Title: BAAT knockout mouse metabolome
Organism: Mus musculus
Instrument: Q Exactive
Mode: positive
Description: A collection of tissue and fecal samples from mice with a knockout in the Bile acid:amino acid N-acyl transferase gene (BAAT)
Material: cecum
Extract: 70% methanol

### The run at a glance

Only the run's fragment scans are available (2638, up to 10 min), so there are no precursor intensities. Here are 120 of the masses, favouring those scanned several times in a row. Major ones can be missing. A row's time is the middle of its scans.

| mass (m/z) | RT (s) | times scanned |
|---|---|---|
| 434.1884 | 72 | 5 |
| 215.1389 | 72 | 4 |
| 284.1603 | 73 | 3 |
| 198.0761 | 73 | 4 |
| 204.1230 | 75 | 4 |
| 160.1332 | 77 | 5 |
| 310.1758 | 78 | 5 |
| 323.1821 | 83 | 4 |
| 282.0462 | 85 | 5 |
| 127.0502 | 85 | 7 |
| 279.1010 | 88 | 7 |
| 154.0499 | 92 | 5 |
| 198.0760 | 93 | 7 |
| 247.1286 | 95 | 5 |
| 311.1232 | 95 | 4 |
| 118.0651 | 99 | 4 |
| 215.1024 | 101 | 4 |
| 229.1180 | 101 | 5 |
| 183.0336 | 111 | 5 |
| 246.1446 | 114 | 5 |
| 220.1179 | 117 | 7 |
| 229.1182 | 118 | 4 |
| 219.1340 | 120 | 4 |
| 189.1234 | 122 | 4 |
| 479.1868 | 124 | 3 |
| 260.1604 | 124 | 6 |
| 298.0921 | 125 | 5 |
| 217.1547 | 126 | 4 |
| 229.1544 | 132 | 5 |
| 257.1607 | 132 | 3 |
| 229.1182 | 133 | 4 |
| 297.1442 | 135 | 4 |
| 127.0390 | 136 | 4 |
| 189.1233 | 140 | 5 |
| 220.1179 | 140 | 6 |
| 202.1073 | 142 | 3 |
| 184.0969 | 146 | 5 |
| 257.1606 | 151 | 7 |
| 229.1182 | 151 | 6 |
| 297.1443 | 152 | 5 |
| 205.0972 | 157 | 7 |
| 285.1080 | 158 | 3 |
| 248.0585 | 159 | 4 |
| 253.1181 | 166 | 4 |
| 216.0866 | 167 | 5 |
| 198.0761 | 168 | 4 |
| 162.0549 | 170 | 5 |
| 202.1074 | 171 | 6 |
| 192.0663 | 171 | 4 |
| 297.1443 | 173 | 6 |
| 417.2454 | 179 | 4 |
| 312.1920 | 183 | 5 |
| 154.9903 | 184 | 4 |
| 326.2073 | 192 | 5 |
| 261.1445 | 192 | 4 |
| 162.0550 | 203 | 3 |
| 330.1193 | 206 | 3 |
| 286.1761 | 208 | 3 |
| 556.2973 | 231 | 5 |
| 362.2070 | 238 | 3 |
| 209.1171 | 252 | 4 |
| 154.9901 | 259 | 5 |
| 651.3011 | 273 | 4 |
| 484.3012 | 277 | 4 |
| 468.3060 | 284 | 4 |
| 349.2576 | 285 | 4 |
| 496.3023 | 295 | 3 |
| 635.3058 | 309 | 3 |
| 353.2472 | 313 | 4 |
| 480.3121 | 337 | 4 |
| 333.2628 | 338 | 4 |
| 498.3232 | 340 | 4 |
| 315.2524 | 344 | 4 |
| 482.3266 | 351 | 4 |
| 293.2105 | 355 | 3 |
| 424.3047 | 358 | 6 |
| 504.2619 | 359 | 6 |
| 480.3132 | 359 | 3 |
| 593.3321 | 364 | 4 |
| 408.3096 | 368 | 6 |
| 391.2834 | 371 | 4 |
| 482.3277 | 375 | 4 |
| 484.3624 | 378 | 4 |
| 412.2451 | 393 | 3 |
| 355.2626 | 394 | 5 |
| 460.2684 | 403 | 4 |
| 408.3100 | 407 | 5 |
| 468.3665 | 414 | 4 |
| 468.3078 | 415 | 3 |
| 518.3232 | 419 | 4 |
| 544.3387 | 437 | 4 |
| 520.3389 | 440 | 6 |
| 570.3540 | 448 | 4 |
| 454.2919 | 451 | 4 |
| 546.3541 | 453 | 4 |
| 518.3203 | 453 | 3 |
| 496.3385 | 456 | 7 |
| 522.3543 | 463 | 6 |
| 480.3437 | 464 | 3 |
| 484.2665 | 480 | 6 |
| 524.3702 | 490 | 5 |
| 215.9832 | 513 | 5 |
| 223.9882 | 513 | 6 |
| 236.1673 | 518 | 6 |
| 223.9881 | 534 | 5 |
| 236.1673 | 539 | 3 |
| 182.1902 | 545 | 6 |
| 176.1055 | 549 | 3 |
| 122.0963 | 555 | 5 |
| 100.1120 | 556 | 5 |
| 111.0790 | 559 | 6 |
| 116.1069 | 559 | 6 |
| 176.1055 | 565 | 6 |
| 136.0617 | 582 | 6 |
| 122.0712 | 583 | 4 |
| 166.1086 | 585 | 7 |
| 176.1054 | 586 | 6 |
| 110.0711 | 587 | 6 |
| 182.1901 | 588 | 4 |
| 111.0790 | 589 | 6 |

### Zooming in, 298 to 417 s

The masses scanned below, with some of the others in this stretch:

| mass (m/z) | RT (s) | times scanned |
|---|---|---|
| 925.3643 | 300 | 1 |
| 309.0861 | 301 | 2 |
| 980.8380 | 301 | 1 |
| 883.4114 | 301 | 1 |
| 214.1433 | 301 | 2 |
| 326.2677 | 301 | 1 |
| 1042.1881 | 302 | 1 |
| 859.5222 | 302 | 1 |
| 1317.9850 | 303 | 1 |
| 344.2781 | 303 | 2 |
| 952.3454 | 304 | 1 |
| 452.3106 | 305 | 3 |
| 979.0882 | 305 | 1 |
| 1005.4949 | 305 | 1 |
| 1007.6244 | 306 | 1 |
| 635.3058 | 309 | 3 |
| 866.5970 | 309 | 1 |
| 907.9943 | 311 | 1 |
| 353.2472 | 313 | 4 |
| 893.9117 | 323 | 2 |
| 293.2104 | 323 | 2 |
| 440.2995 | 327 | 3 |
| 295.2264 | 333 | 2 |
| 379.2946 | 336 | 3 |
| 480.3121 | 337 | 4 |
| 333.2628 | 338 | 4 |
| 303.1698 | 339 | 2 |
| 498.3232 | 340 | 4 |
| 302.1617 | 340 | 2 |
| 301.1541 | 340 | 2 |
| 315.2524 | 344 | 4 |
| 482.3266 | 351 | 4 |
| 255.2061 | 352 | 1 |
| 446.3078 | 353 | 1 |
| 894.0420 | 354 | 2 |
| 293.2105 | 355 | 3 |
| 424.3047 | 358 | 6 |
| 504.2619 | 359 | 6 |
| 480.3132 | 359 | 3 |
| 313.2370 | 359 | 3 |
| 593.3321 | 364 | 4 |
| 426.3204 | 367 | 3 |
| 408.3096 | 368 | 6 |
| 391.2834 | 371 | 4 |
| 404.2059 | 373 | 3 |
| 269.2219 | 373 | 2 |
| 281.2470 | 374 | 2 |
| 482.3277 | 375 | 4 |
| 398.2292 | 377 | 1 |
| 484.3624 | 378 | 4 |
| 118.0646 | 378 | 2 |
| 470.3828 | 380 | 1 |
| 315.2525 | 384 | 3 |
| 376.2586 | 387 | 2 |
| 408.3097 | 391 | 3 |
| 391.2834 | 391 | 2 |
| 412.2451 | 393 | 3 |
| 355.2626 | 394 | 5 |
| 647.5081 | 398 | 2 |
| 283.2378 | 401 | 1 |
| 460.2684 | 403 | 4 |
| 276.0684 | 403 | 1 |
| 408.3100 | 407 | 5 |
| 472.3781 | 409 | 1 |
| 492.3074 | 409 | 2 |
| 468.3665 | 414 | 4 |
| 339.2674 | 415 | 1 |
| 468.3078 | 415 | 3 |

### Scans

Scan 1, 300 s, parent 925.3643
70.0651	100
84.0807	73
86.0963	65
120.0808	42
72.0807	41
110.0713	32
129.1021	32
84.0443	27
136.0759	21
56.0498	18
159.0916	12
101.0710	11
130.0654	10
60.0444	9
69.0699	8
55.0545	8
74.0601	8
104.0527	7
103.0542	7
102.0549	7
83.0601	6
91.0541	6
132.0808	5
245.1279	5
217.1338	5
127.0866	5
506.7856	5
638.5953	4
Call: Low-mass fragments fit 159.0916 C10H11N2+, 136.0759 C8H10NO+, 132.0808 C9H10N+, 130.0654 C9H8N+, 129.1021 C6H13N2O+, 120.0808 C8H10N+, 110.0713 C5H8N3+, 103.0542 C8H7+, 102.0549 C4H8NO2+, 101.0710 C4H9N2O+, 91.0541 C7H7+, 86.0963 C5H12N+, 84.0807 C5H10N+, 84.0443 C4H6NO+, 83.0601 C4H7N2+, 74.0601 C3H8NO+, 72.0807 C4H10N+, 70.0651 C4H8N+, 69.0699 C5H9+, 60.0444 C2H6NO+, 56.0498 C3H6N+, 55.0545 C4H7+. Commonly read as 136.0759 (tyrosine immonium), 120.0808 (phenylalanine immonium), 110.0713 (histidine immonium), though other structures fit. Formula: undetermined. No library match.

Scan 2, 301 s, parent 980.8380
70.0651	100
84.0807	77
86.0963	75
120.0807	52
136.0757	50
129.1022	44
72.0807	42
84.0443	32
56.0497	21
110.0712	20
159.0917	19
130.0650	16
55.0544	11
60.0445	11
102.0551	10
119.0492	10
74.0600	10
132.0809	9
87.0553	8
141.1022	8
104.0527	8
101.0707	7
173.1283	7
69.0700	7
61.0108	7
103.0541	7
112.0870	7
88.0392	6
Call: Low-mass fragments fit 173.1283 C8H17N2O2+, 159.0917 C10H11N2+, 141.1022 C7H13N2O+, 136.0757 C8H10NO+, 132.0809 C9H10N+, 130.0650 C9H8N+, 129.1022 C6H13N2O+, 120.0807 C8H10N+, 112.0870 C5H10N3+, 110.0712 C5H8N3+, 103.0541 C8H7+, 102.0551 C4H8NO2+, 101.0707 C4H9N2O+, 88.0392 C3H6NO2+, 87.0553 C3H7N2O+, 86.0963 C5H12N+, 84.0807 C5H10N+, 84.0443 C4H6NO+, 74.0600 C3H8NO+, 72.0807 C4H10N+, 70.0651 C4H8N+, 69.0700 C5H9+, 60.0445 C2H6NO+, 56.0497 C3H6N+, 55.0544 C4H7+. Commonly read as 159.0917 (tryptophan immonium), 136.0757 (tyrosine immonium), 130.0650 (indole methylene), though other structures fit. Formula: undetermined. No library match.

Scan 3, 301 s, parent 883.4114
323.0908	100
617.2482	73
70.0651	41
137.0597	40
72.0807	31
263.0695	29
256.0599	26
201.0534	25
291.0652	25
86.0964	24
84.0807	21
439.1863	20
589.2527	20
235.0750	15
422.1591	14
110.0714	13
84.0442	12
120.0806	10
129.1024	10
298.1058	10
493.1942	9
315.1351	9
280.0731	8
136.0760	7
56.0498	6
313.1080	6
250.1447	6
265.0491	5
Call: Low-mass fragments fit 136.0760 C8H10NO+, 129.1024 C6H13N2O+, 120.0806 C8H10N+, 110.0714 C5H8N3+, 86.0964 C5H12N+, 84.0807 C5H10N+, 84.0442 C4H6NO+, 72.0807 C4H10N+, 70.0651 C4H8N+, 56.0498 C3H6N+. Commonly read as 86.0964 (leucine or isoleucine immonium), 84.0807 (lysine or pipecolate immonium), 70.0651 (proline immonium), though other structures fit. Formula: undetermined. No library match.

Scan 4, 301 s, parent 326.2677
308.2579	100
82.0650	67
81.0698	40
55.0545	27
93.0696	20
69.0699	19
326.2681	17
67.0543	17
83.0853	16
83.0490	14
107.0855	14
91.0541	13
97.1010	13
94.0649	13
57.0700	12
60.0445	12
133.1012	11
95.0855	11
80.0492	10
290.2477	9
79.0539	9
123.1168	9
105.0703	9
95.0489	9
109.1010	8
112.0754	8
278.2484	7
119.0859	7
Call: Tentatively the lipid SPB 19:3;O3 (C19H35NO3, [M+H]+).
Assigned peaks:
  m/z 55.0545 C4H7+
  m/z 57.0700 C4H9+
  m/z 60.0445 C2H6NO+
  m/z 67.0543 C5H7+
  m/z 69.0699 C5H9+
  m/z 79.0539 C6H7+
  m/z 80.0492 C5H6N+
  m/z 81.0698 C6H9+
  m/z 82.0650 C5H8N+
  m/z 83.0490 C5H7O+
  m/z 83.0853 C6H11+
  m/z 91.0541 C7H7+
  m/z 93.0696 C7H9+
  m/z 94.0649 C6H8N+
  m/z 95.0489 C6H7O+
  m/z 95.0855 C7H11+
  m/z 97.1010 C7H13+
  m/z 105.0703 C8H9+
  m/z 107.0855 C8H11+
  m/z 109.1010 C8H13+
  m/z 112.0754 C6H10NO+
  m/z 119.0859 C9H11+
  m/z 123.1168 C9H15+
  m/z 133.1012 C10H13+
  m/z 278.2484 C18H32NO+ loss of CH4O2
  m/z 290.2477 C19H32NO+ loss of 2 H2O
  m/z 308.2579 C19H34NO2+ loss of H2O
  m/z 326.2681 C19H36NO3+ precursor

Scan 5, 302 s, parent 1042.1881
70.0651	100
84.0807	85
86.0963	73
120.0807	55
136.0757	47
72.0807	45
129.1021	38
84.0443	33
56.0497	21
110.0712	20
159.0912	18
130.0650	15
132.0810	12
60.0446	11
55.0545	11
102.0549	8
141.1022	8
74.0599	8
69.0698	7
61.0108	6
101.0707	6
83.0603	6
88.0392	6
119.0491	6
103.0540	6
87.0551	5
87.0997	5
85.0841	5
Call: Low-mass fragments fit 159.0912 C10H11N2+, 141.1022 C7H13N2O+, 136.0757 C8H10NO+, 132.0810 C9H10N+, 130.0650 C9H8N+, 129.1021 C6H13N2O+, 120.0807 C8H10N+, 110.0712 C5H8N3+, 103.0540 C8H7+, 102.0549 C4H8NO2+, 101.0707 C4H9N2O+, 88.0392 C3H6NO2+, 87.0551 C3H7N2O+, 86.0963 C5H12N+, 84.0807 C5H10N+, 84.0443 C4H6NO+, 83.0603 C4H7N2+, 74.0599 C3H8NO+, 72.0807 C4H10N+, 70.0651 C4H8N+, 69.0698 C5H9+, 60.0446 C2H6NO+, 56.0497 C3H6N+, 55.0545 C4H7+. Commonly read as 159.0912 (tryptophan immonium), 136.0757 (tyrosine immonium), 120.0807 (phenylalanine immonium), though other structures fit. Formula: undetermined. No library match.

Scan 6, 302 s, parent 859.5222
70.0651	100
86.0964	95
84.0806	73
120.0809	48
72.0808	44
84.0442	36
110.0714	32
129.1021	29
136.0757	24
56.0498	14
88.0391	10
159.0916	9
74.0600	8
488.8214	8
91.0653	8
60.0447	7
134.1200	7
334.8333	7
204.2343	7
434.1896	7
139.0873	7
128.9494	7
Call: Best ion formula, uncertain: C41H72N8NaO10+. Another ion of the same compound would help confirm this.
Assigned peaks:
  m/z 56.0498 C3H6N+
  m/z 60.0447 C2H6NO+
  m/z 70.0651 C4H8N+
  m/z 72.0808 C4H10N+
  m/z 74.0600 C3H8NO+
  m/z 84.0442 C4H6NO+
  m/z 84.0806 C5H10N+
  m/z 86.0964 C5H12N+
  m/z 88.0391 C3H6NO2+
  m/z 110.0714 C5H8N3+
  m/z 120.0809 C8H10N+
  m/z 129.1021 C6H13N2O+
  m/z 136.0757 C8H10NO+
  m/z 139.0873 C7H11N2O+
  m/z 159.0916 C10H11N2+

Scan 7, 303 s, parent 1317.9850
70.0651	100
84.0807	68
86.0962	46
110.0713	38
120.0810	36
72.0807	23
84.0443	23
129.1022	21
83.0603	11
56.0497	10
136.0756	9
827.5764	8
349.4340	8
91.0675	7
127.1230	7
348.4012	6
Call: Low-mass fragments fit 136.0756 C8H10NO+, 129.1022 C6H13N2O+, 127.1230 C7H15N2+, 120.0810 C8H10N+, 110.0713 C5H8N3+, 86.0962 C5H12N+, 84.0807 C5H10N+, 84.0443 C4H6NO+, 83.0603 C4H7N2+, 72.0807 C4H10N+, 70.0651 C4H8N+, 56.0497 C3H6N+. Commonly read as 120.0810 (phenylalanine immonium), 110.0713 (histidine immonium), 86.0962 (leucine or isoleucine immonium), though other structures fit. Formula: undetermined. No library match.

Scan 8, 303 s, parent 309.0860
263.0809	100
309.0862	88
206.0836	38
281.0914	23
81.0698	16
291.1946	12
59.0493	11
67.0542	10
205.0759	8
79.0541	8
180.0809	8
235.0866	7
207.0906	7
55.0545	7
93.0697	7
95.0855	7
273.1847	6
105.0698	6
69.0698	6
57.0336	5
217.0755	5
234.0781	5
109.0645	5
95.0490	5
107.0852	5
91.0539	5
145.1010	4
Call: Likely Flazin, O=C(O)c1cc2c([nH]c3ccccc32)c(-c2ccc(CO)o2)n1 (C17H12N2O4, [M+H]+).
Chance of each structure for C17H12N2O4 [M+H]+:
  Flazin, O=C(O)c1cc2c([nH]c3ccccc32)c(-c2ccc(CO)o2)n1: 72%
  not listed: 28%
Assigned peaks:
  m/z 57.0336 C3H5O+
  m/z 67.0542 C5H7+
  m/z 79.0541 C6H7+
  m/z 91.0539 C7H7+
  m/z 95.0490 C6H7O+
  m/z 180.0809 C13H10N+
  m/z 205.0759 C14H9N2+
  m/z 206.0836 C14H10N2+•
  m/z 207.0906 C14H11N2+
  m/z 217.0755 C15H9N2+ loss of C2H4O4
  m/z 235.0866 C15H11N2O+ loss of C2H2O3
  m/z 263.0809 C16H11N2O2+ loss of CH2O2
  m/z 281.0914 C16H13N2O3+ loss of CO
  m/z 309.0862 C17H13N2O4+ precursor

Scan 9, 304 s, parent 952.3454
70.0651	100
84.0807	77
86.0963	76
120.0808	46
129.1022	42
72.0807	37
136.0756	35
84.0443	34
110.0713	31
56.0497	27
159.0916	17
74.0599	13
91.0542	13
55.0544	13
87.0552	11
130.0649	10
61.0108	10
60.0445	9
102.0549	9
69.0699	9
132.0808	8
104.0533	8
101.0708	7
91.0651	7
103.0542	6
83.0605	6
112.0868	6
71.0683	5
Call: Low-mass fragments fit 159.0916 C10H11N2+, 136.0756 C8H10NO+, 132.0808 C9H10N+, 130.0649 C9H8N+, 129.1022 C6H13N2O+, 120.0808 C8H10N+, 112.0868 C5H10N3+, 110.0713 C5H8N3+, 103.0542 C8H7+, 102.0549 C4H8NO2+, 101.0708 C4H9N2O+, 91.0542 C7H7+, 87.0552 C3H7N2O+, 86.0963 C5H12N+, 84.0807 C5H10N+, 84.0443 C4H6NO+, 83.0605 C4H7N2+, 74.0599 C3H8NO+, 72.0807 C4H10N+, 70.0651 C4H8N+, 69.0699 C5H9+, 60.0445 C2H6NO+, 56.0497 C3H6N+, 55.0544 C4H7+. Commonly read as 159.0916 (tryptophan immonium), 136.0756 (tyrosine immonium), 120.0808 (phenylalanine immonium), though other structures fit. Formula: undetermined. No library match.

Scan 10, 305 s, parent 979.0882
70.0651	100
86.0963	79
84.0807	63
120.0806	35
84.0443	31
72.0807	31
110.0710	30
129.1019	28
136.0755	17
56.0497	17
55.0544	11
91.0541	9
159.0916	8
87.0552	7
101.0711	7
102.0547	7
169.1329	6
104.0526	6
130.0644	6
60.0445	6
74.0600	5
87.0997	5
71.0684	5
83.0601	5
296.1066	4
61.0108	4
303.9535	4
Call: Low-mass fragments fit 159.0916 C10H11N2+, 136.0755 C8H10NO+, 130.0644 C9H8N+, 129.1019 C6H13N2O+, 120.0806 C8H10N+, 110.0710 C5H8N3+, 102.0547 C4H8NO2+, 101.0711 C4H9N2O+, 91.0541 C7H7+, 87.0552 C3H7N2O+, 86.0963 C5H12N+, 84.0807 C5H10N+, 84.0443 C4H6NO+, 72.0807 C4H10N+, 70.0651 C4H8N+, 60.0445 C2H6NO+, 56.0497 C3H6N+, 55.0544 C4H7+. Commonly read as 136.0755 (tyrosine immonium), 120.0806 (phenylalanine immonium), 110.0710 (histidine immonium), though other structures fit. Formula: undetermined. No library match.

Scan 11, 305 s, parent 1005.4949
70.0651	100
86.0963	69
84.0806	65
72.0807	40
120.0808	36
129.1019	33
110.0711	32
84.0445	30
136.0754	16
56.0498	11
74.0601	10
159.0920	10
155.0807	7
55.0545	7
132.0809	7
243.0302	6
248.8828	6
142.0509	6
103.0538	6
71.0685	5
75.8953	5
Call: Low-mass fragments fit 159.0920 C10H11N2+, 136.0754 C8H10NO+, 132.0809 C9H10N+, 129.1019 C6H13N2O+, 120.0808 C8H10N+, 110.0711 C5H8N3+, 103.0538 C8H7+, 86.0963 C5H12N+, 84.0806 C5H10N+, 84.0445 C4H6NO+, 74.0601 C3H8NO+, 72.0807 C4H10N+, 70.0651 C4H8N+, 56.0498 C3H6N+, 55.0545 C4H7+. Commonly read as 136.0754 (tyrosine immonium), 120.0808 (phenylalanine immonium), 110.0711 (histidine immonium), though other structures fit. Formula: undetermined. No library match.

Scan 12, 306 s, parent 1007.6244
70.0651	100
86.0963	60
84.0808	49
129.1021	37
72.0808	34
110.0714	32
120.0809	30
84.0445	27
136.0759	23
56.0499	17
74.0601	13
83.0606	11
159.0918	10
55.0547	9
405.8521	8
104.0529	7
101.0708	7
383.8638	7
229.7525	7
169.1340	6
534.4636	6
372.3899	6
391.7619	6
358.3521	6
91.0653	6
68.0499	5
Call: Low-mass fragments fit 169.1340 C9H17N2O+, 159.0918 C10H11N2+, 136.0759 C8H10NO+, 129.1021 C6H13N2O+, 120.0809 C8H10N+, 110.0714 C5H8N3+, 101.0708 C4H9N2O+, 86.0963 C5H12N+, 84.0808 C5H10N+, 84.0445 C4H6NO+, 83.0606 C4H7N2+, 74.0601 C3H8NO+, 72.0808 C4H10N+, 70.0651 C4H8N+, 68.0499 C4H6N+, 56.0499 C3H6N+, 55.0547 C4H7+. Commonly read as 136.0759 (tyrosine immonium), 120.0809 (phenylalanine immonium), 110.0714 (histidine immonium), though other structures fit. Formula: undetermined. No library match.

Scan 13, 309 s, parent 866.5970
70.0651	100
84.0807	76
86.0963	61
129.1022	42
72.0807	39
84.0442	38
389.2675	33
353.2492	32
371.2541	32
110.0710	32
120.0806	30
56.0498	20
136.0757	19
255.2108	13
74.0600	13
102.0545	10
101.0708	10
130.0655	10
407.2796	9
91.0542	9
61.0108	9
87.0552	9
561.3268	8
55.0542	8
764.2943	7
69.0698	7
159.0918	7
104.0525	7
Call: Ion formula C48H84NO12+; adduct and structure open. Another ion of the same compound would help confirm this.
Assigned peaks:
  m/z 55.0542 C4H7+
  m/z 56.0498 C3H6N+
  m/z 69.0698 C5H9+
  m/z 70.0651 C4H8N+
  m/z 72.0807 C4H10N+
  m/z 74.0600 C3H8NO+
  m/z 84.0442 C4H6NO+
  m/z 84.0807 C5H10N+
  m/z 86.0963 C5H12N+
  m/z 91.0542 C7H7+
  m/z 102.0545 C4H8NO2+
  m/z 120.0806 C8H10N+
  m/z 130.0655 C9H8N+
  m/z 136.0757 C8H10NO+
  m/z 255.2108 C19H27+
  m/z 389.2675 C24H37O4+
  m/z 407.2796 C24H39O5+
  m/z 561.3268 C28H49O11+

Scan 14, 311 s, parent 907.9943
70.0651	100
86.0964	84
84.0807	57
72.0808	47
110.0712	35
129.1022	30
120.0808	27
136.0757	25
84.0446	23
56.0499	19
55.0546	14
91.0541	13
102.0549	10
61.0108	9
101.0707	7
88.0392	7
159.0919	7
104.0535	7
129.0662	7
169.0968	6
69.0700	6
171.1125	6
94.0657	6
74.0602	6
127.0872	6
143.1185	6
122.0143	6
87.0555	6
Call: Low-mass fragments fit 171.1125 C8H15N2O2+, 169.0968 C8H13N2O2+, 159.0919 C10H11N2+, 136.0757 C8H10NO+, 129.1022 C6H13N2O+, 129.0662 C5H9N2O2+, 120.0808 C8H10N+, 110.0712 C5H8N3+, 102.0549 C4H8NO2+, 101.0707 C4H9N2O+, 94.0657 C6H8N+, 91.0541 C7H7+, 88.0392 C3H6NO2+, 87.0555 C3H7N2O+, 86.0964 C5H12N+, 84.0807 C5H10N+, 84.0446 C4H6NO+, 74.0602 C3H8NO+, 72.0808 C4H10N+, 70.0651 C4H8N+, 69.0700 C5H9+, 56.0499 C3H6N+, 55.0546 C4H7+. Commonly read as 136.0757 (tyrosine immonium), 120.0808 (phenylalanine immonium), 110.0712 (histidine immonium), though other structures fit. Formula: undetermined. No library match.

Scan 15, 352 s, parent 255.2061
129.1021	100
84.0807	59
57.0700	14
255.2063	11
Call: Ion formula C14H27N2O2+; adduct and structure open.
Assigned peaks:
  m/z 57.0700 C4H9+
  m/z 84.0807 C5H10N+
  m/z 129.1021 C6H13N2O+
  m/z 255.2063 C14H27N2O2+ precursor

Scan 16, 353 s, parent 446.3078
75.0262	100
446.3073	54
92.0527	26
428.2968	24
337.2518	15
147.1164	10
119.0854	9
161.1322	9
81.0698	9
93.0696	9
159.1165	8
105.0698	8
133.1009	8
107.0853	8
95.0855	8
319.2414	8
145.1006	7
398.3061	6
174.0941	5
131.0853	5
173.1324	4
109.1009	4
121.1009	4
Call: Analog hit: Met-bMCA | CSCCC(NC(=O)CCC(C)C1CCC2C3C(O)C(O)C4CC(O)CCC4(C)C3CCC12C)C(=O)O | [M+H-2H2O]+ | delta -58.0055 | -C2H2O2. Ion formula C27H44NO2S+. Treat the relationship as a lead only.
Assigned peaks:
  m/z 75.0262 C3H7S+
  m/z 81.0698 C6H9+
  m/z 92.0527 C3H10NS+
  m/z 95.0855 C7H11+
  m/z 105.0698 C8H9+
  m/z 107.0853 C8H11+
  m/z 119.0854 C9H11+
  m/z 121.1009 C9H13+
  m/z 131.0853 C10H11+
  m/z 133.1009 C10H13+
  m/z 145.1006 C11H13+
  m/z 147.1164 C11H15+
  m/z 159.1165 C12H15+
  m/z 161.1322 C12H17+
  m/z 173.1324 C13H17+
  m/z 174.0941 C8H16NOS+
  m/z 319.2414 C24H31+
  m/z 337.2518 C24H33O+
  m/z 398.3061 C26H40NO2+ loss of CH4S
  m/z 428.2968 C27H42NOS+ loss of H2O
  m/z 446.3073 C27H44NO2S+ precursor

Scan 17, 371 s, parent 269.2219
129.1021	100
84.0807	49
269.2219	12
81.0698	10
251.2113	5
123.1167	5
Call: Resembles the [M+H-H2O]+ spectrum of 3-hydroxylauroyl lysine (CCCCCCCCCC(O)CC(=O)NC(CCCCN)C(=O)O, m/z 327.2642); the precursor differs by -C3H6O. Ion formula C15H29N2O2+. Treat the relationship as a lead only.
Assigned peaks:
  m/z 81.0698 C6H9+
  m/z 84.0807 C5H10N+
  m/z 123.1167 C9H15+
  m/z 129.1021 C6H13N2O+
  m/z 251.2113 C15H27N2O+ loss of H2O
  m/z 269.2219 C15H29N2O2+ precursor

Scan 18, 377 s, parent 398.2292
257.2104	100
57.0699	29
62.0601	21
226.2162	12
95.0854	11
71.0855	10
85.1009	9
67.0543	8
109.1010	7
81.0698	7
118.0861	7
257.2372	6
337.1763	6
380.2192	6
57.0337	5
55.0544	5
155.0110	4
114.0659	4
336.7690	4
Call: Fragments are those of a lysophosphatidylethanolamine. Mass fits LPE 12:0, C17H36NO7P, as [M+H]+.
Assigned peaks:
  m/z 55.0544 C4H7+
  m/z 57.0337 C3H5O+
  m/z 57.0699 C4H9+
  m/z 62.0601 C2H8NO+
  m/z 67.0543 C5H7+
  m/z 71.0855 C5H11+
  m/z 81.0698 C6H9+
  m/z 85.1009 C6H13+
  m/z 95.0854 C7H11+
  m/z 109.1010 C8H13+
  m/z 118.0861 C5H12NO2+
  m/z 155.0110 C3H8O5P+
  m/z 226.2162 C14H28NO+
  m/z 257.2104 C15H29O3+
  m/z 337.1763 C15H30O6P+ loss of C2H7NO
  m/z 380.2192 C17H35NO6P+ loss of H2O

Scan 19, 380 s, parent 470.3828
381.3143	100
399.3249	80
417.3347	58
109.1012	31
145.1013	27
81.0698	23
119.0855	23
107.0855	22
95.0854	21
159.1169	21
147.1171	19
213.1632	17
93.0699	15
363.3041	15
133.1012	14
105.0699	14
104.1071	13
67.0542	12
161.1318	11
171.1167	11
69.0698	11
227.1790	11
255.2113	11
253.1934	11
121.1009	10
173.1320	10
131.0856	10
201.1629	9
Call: Ion formula C27H52NO5+; adduct and structure open.
Assigned peaks:
  m/z 67.0542 C5H7+
  m/z 69.0698 C5H9+
  m/z 81.0698 C6H9+
  m/z 93.0699 C7H9+
  m/z 95.0854 C7H11+
  m/z 105.0699 C8H9+
  m/z 107.0855 C8H11+
  m/z 109.1012 C8H13+
  m/z 119.0855 C9H11+
  m/z 121.1009 C9H13+
  m/z 131.0856 C10H11+
  m/z 133.1012 C10H13+
  m/z 145.1013 C11H13+
  m/z 147.1171 C11H15+
  m/z 159.1169 C12H15+
  m/z 161.1318 C12H17+
  m/z 171.1167 C13H15+
  m/z 173.1320 C13H17+
  m/z 201.1629 C15H21+
  m/z 213.1632 C16H21+
  m/z 227.1790 C17H23+
  m/z 255.2113 C19H27+
  m/z 381.3143 C27H41O+
  m/z 399.3249 C27H43O2+
  m/z 417.3347 C27H45O3+ loss of 2 H2O + NH3

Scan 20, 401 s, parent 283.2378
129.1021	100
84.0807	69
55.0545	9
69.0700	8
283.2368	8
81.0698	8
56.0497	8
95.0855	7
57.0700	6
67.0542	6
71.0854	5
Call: Ion formula C16H31N2O2+; adduct and structure open.
Assigned peaks:
  m/z 55.0545 C4H7+
  m/z 56.0497 C3H6N+
  m/z 57.0700 C4H9+
  m/z 67.0542 C5H7+
  m/z 69.0700 C5H9+
  m/z 71.0854 C5H11+
  m/z 81.0698 C6H9+
  m/z 84.0807 C5H10N+
  m/z 95.0855 C7H11+
  m/z 129.1021 C6H13N2O+
  m/z 283.2368 C16H31N2O2+ precursor

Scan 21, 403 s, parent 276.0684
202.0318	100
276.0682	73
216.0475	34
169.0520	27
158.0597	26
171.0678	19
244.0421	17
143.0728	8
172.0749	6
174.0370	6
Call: Ion formula C14H14NO3S+; adduct and structure open.
Assigned peaks:
  m/z 158.0597 C10H8NO+
  m/z 169.0520 C11H7NO+•
  m/z 171.0678 C11H9NO+•
  m/z 172.0749 C11H10NO+
  m/z 174.0370 C10H8NS+
  m/z 202.0318 C11H8NOS+ loss of C3H6O2
  m/z 216.0475 C12H10NOS+ loss of C2H4O2
  m/z 244.0421 C13H10NO2S+ loss of CH4O
  m/z 276.0682 C14H14NO3S+ precursor

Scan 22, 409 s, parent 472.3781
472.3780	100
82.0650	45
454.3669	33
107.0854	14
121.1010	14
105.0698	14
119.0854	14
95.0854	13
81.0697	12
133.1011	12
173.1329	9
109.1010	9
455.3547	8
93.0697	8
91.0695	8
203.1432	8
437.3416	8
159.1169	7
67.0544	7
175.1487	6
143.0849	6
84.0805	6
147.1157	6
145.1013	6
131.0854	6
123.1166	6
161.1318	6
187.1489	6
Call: Ion formula C30H50NO3+; adduct and structure open.
Assigned peaks:
  m/z 67.0544 C5H7+
  m/z 81.0697 C6H9+
  m/z 82.0650 C5H8N+
  m/z 84.0805 C5H10N+
  m/z 93.0697 C7H9+
  m/z 95.0854 C7H11+
  m/z 105.0698 C8H9+
  m/z 107.0854 C8H11+
  m/z 109.1010 C8H13+
  m/z 119.0854 C9H11+
  m/z 121.1010 C9H13+
  m/z 123.1166 C9H15+
  m/z 131.0854 C10H11+
  m/z 133.1011 C10H13+
  m/z 143.0849 C11H11+
  m/z 145.1013 C11H13+
  m/z 147.1157 C11H15+
  m/z 159.1169 C12H15+
  m/z 161.1318 C12H17+
  m/z 173.1329 C13H17+
  m/z 175.1487 C13H19+
  m/z 187.1489 C14H19+
  m/z 203.1432 C14H19O+
  m/z 437.3416 C30H45O2+ loss of H2O + NH3
  m/z 454.3669 C30H48NO2+ loss of H2O
  m/z 472.3780 C30H50NO3+ precursor

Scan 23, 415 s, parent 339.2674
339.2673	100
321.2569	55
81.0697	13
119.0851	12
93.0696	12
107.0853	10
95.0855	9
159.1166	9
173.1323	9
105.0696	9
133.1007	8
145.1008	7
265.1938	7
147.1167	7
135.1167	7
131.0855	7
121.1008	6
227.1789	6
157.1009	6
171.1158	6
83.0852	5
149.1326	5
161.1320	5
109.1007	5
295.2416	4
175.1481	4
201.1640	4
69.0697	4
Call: Ion formula C24H35O+; adduct and structure open.
Assigned peaks:
  m/z 69.0697 C5H9+
  m/z 81.0697 C6H9+
  m/z 83.0852 C6H11+
  m/z 93.0696 C7H9+
  m/z 95.0855 C7H11+
  m/z 105.0696 C8H9+
  m/z 107.0853 C8H11+
  m/z 109.1007 C8H13+
  m/z 119.0851 C9H11+
  m/z 121.1008 C9H13+
  m/z 131.0855 C10H11+
  m/z 133.1007 C10H13+
  m/z 135.1167 C10H15+
  m/z 145.1008 C11H13+
  m/z 147.1167 C11H15+
  m/z 149.1326 C11H17+
  m/z 157.1009 C12H13+
  m/z 159.1166 C12H15+
  m/z 161.1320 C12H17+
  m/z 171.1158 C13H15+
  m/z 173.1323 C13H17+
  m/z 175.1481 C13H19+
  m/z 201.1640 C15H21+
  m/z 227.1789 C17H23+
  m/z 265.1938 C20H25+ loss of C4H10O
  m/z 295.2416 C22H31+ loss of C2H4O
  m/z 321.2569 C24H33+ loss of H2O
  m/z 339.2673 C24H35O+ precursor

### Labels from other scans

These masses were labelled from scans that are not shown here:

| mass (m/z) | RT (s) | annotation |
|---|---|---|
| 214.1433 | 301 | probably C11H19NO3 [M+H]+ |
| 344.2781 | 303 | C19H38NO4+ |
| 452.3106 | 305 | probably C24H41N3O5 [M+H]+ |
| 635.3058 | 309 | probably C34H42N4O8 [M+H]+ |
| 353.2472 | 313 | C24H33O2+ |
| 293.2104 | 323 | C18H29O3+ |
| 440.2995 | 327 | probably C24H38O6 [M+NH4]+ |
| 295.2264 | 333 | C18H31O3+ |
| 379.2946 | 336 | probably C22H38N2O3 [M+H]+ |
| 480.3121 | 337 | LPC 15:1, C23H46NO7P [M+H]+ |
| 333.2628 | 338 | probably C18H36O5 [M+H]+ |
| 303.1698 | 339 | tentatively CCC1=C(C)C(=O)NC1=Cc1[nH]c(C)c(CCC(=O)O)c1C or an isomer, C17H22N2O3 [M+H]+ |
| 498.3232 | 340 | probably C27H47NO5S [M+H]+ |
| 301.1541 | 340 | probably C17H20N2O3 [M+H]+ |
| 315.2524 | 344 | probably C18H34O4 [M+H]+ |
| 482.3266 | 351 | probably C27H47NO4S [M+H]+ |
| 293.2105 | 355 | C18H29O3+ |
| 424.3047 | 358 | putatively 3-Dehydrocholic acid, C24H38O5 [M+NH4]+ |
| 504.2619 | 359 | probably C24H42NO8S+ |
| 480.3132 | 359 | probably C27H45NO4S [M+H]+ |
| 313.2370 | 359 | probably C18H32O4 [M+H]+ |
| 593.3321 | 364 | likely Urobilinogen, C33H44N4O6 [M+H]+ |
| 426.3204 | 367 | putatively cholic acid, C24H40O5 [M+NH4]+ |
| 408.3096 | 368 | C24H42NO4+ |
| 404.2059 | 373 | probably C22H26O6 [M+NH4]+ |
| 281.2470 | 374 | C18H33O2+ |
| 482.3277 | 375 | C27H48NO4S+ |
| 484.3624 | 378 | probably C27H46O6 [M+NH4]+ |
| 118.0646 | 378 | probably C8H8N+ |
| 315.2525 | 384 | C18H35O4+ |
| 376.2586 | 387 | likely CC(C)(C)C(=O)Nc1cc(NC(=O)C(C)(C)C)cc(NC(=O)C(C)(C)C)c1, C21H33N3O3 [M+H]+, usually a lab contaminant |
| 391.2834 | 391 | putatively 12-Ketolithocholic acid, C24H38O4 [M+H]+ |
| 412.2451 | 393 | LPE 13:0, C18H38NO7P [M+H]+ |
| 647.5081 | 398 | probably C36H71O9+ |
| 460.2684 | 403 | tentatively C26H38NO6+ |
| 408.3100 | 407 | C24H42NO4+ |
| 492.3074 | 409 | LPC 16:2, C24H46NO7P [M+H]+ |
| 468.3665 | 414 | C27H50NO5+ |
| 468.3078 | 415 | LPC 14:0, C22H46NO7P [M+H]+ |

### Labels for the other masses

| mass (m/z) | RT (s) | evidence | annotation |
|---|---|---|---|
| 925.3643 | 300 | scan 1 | unassigned |
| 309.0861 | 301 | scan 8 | likely Flazin, C17H12N2O4 [M+H]+ |
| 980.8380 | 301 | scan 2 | unassigned |
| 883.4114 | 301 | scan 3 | unassigned |
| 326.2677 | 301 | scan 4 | tentatively SPB 19:3;O3, C19H35NO3 [M+H]+ |
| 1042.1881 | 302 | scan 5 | unassigned |
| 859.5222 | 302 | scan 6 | tentatively C41H72N8NaO10+ |
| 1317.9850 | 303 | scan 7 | unassigned |
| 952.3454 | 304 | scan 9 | unassigned |
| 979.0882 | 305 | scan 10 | unassigned |
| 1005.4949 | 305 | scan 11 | unassigned |
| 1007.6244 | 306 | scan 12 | unassigned |
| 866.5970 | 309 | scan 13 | probably C48H84NO12+ |
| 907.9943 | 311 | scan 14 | unassigned |
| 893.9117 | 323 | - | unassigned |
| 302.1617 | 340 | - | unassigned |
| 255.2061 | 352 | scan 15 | C14H27N2O2+ |
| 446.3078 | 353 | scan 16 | C27H44NO2S+ |
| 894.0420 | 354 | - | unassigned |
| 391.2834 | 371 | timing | probably [M+H-H2O]+ of the molecule that gives 426.3204 (putatively cholic acid) |
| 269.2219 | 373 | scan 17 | C15H29N2O2+ |
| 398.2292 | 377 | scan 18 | LPE 12:0, C17H36NO7P [M+H]+ |
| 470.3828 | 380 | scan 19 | C27H52NO5+ |
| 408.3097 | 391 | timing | probably [M+NH4]+ of the molecule that gives 391.2834 (putatively 12-Ketolithocholic acid) |
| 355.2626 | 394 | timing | probably [M+H-2H2O]+ of the molecule that gives 391.2834 (putatively 12-Ketolithocholic acid) |
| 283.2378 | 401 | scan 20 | C16H31N2O2+ |
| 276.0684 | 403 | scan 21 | C14H14NO3S+ |
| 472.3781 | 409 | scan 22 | C30H50NO3+ |
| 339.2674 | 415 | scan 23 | C24H35O+ |

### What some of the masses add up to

- At 367 s, 2 masses probably come from one molecule, putatively cholic acid (C24H40O5): 426.3204 [M+NH4]+ and 391.2834 [M+H-H2O]+.
- At 391 s, 3 masses probably come from one molecule, putatively 12-Ketolithocholic acid (C24H38O4): 391.2834 [M+H]+, 408.3097 [M+NH4]+ and 355.2626 [M+H-2H2O]+.